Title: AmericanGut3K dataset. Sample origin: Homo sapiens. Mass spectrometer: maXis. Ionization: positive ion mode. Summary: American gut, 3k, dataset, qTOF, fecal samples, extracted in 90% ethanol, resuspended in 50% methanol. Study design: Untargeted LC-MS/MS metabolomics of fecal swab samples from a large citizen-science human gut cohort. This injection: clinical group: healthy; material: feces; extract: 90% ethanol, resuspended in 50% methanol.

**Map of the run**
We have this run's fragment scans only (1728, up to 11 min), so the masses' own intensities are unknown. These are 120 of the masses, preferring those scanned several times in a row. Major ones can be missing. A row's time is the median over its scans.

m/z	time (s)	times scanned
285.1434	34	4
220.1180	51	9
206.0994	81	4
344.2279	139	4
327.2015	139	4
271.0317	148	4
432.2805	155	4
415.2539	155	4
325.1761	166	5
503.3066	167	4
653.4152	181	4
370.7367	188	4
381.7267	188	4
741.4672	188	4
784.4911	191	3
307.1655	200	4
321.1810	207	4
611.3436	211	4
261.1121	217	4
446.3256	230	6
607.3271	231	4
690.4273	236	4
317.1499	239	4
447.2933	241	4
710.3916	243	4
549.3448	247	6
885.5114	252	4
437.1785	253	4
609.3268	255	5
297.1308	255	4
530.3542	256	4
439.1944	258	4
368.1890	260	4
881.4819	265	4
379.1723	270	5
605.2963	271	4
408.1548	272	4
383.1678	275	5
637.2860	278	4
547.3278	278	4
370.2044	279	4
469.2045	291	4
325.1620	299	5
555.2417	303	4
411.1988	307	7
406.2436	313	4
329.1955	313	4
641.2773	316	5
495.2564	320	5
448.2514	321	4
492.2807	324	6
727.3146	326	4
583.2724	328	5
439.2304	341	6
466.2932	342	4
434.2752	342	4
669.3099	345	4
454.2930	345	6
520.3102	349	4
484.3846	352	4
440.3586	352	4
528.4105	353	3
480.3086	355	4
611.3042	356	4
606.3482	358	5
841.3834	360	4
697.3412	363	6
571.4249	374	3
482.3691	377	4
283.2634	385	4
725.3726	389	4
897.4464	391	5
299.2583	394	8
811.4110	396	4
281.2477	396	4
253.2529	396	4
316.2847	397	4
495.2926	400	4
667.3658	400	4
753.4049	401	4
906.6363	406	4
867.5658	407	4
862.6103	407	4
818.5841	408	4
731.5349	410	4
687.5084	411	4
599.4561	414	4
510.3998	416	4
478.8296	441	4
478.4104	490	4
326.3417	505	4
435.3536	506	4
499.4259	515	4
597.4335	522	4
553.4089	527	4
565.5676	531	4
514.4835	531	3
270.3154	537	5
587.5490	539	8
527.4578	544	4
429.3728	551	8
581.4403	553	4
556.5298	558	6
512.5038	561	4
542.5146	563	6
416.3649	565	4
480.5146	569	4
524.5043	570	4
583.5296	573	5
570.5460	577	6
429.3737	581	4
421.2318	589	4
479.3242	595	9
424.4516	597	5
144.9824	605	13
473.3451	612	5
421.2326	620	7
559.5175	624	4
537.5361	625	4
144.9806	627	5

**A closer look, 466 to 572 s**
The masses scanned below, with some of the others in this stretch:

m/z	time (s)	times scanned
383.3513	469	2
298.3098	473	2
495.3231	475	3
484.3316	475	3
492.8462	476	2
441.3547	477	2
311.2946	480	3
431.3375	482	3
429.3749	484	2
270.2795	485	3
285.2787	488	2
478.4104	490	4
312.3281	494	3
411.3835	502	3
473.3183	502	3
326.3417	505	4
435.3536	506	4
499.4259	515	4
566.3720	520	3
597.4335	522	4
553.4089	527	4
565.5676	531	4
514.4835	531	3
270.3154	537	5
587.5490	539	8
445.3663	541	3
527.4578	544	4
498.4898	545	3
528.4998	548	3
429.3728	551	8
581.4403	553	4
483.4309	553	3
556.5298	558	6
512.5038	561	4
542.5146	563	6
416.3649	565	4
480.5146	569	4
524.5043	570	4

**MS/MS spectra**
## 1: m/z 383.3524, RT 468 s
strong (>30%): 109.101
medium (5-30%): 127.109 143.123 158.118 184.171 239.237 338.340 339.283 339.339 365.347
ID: Ion C24H47O3+, likely [M+H]+ of C24H46O3; structure open. This scan alone may not settle the call. Confidence 0.75.
Assigned peaks:
109.101 C8H13+
239.237 C16H31O+

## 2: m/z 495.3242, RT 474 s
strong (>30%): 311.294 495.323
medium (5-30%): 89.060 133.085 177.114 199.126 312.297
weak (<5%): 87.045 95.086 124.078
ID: Fragments with one fitting formula: 95.086 C7H11+, 89.060 C4H9O2+, 87.045 C4H7O2+. No confident formula. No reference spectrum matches.

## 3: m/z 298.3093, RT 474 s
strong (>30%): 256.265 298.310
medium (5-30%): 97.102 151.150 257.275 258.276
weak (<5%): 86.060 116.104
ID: Ion formula C19H40NO+; adduct and structure open. This scan alone may not settle the call.

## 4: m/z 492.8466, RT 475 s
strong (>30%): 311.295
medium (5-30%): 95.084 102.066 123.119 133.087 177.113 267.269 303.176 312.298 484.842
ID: Fragments with one fitting formula: 102.066 C3H8N3O+. No confident formula. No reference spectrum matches.

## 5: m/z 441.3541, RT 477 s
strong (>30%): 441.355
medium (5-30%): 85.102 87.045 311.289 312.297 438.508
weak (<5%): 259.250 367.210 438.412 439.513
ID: Best ion formula, uncertain: C26H49O5+. This scan alone may not settle the call.

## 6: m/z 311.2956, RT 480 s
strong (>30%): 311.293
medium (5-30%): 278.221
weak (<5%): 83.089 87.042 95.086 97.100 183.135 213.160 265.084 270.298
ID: Best ion formula, uncertain: C20H39O2+. This scan alone may not settle the call.

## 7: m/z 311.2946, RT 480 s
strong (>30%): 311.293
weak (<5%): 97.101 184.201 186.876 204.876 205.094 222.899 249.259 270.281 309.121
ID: Ion C20H39O2+, likely [M+H]+ of C20H38O2; structure open.

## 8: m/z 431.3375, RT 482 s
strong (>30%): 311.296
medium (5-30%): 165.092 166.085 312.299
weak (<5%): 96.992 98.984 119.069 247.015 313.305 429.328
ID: Tentatively 2-[2-(2-octadecanoyloxyethoxy)ethoxy]acetic acid, CCCCCCCCCCCCCCCCCC(=O)OCCOCCOCC(=O)O or a related isomer (C24H46O6, [M+H]+). Confidence 0.59.
Assigned peaks:
311.296 C20H39O2+

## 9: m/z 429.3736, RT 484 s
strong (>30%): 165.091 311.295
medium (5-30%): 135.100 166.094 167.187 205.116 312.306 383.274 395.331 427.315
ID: Best ion formula, uncertain: C29H49O2+. This scan alone may not settle the call. Confidence 0.81.
Assigned peaks:
165.091 C10H13O2+
311.295 C20H39O2+
395.331 C28H43O+

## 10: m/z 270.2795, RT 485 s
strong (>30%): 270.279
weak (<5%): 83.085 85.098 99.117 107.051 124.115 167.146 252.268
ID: Ion formula C17H36NO+; adduct and structure open.

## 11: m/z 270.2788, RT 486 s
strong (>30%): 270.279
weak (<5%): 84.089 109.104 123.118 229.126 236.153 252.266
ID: Best ion formula, uncertain: C17H36NO+.

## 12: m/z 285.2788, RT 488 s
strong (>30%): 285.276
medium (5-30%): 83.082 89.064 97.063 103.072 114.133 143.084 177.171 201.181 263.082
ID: Best ion formula, uncertain: C18H37O2+.

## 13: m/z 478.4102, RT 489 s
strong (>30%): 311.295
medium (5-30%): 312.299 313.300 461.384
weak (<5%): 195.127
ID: Ion formula C26H56NO6+; adduct and structure open. Some main peaks are unassigned, so the spectrum may be mixed.

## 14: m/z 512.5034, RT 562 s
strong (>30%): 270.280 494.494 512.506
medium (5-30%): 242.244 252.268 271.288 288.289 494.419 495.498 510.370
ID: Ion C32H66NO3+, likely [M+H]+ of C32H65NO3; structure open. Confidence 0.93. Likely class: Sphingolipids.
Assigned peaks:
252.268 C17H34N+
270.280 C17H36NO+
288.289 C17H38NO2+
494.494 C32H64NO2+
512.506 C32H66NO3+ precursor

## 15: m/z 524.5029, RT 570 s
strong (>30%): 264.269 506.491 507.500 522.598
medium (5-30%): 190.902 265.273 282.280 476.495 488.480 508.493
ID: Lipid: Cer 18:1;O2/15:0 (C33H65NO3, [M+H]+).
Assigned peaks:
264.269 C18H34N+
282.280 C18H36NO+
488.480 C33H62NO+
506.491 C33H64NO2+

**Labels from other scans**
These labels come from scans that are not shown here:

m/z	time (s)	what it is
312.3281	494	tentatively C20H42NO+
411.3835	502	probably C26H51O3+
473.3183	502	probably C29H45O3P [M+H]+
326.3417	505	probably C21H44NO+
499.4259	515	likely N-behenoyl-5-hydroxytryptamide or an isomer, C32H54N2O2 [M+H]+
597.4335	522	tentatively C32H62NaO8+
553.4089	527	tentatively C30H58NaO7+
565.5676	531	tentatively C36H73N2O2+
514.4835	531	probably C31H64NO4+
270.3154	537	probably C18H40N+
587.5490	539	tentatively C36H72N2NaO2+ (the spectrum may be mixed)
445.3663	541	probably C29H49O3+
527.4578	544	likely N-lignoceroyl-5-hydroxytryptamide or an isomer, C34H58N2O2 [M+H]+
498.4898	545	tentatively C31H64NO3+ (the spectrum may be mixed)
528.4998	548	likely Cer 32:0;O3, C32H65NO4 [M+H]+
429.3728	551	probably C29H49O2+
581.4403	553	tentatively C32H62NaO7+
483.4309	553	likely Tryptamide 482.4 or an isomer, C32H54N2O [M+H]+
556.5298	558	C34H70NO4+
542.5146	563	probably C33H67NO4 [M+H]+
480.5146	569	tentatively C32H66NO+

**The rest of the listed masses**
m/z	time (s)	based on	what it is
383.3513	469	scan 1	probably C24H46O3 [M+H]+
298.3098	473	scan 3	probably C19H40NO+
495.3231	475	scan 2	not assigned
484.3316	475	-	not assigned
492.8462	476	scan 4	not assigned
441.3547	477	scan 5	tentatively C26H49O5+
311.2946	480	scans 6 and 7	probably C20H38O2 [M+H]+
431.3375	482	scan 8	tentatively 2-[2-(2-octadecanoyloxyethoxy)ethoxy]acetic acid or an isomer, C24H46O6 [M+H]+, usually a lab contaminant
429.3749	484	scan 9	tentatively C29H49O2+
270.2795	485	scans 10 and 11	probably C17H36NO+
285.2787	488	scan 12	tentatively C18H37O2+
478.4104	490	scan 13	probably C26H56NO6+ (the spectrum may be mixed)
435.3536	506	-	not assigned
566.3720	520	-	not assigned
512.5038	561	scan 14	probably C32H65NO3 [M+H]+
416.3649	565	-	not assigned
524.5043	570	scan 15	Cer 18:1;O2/15:0, C33H65NO3 [M+H]+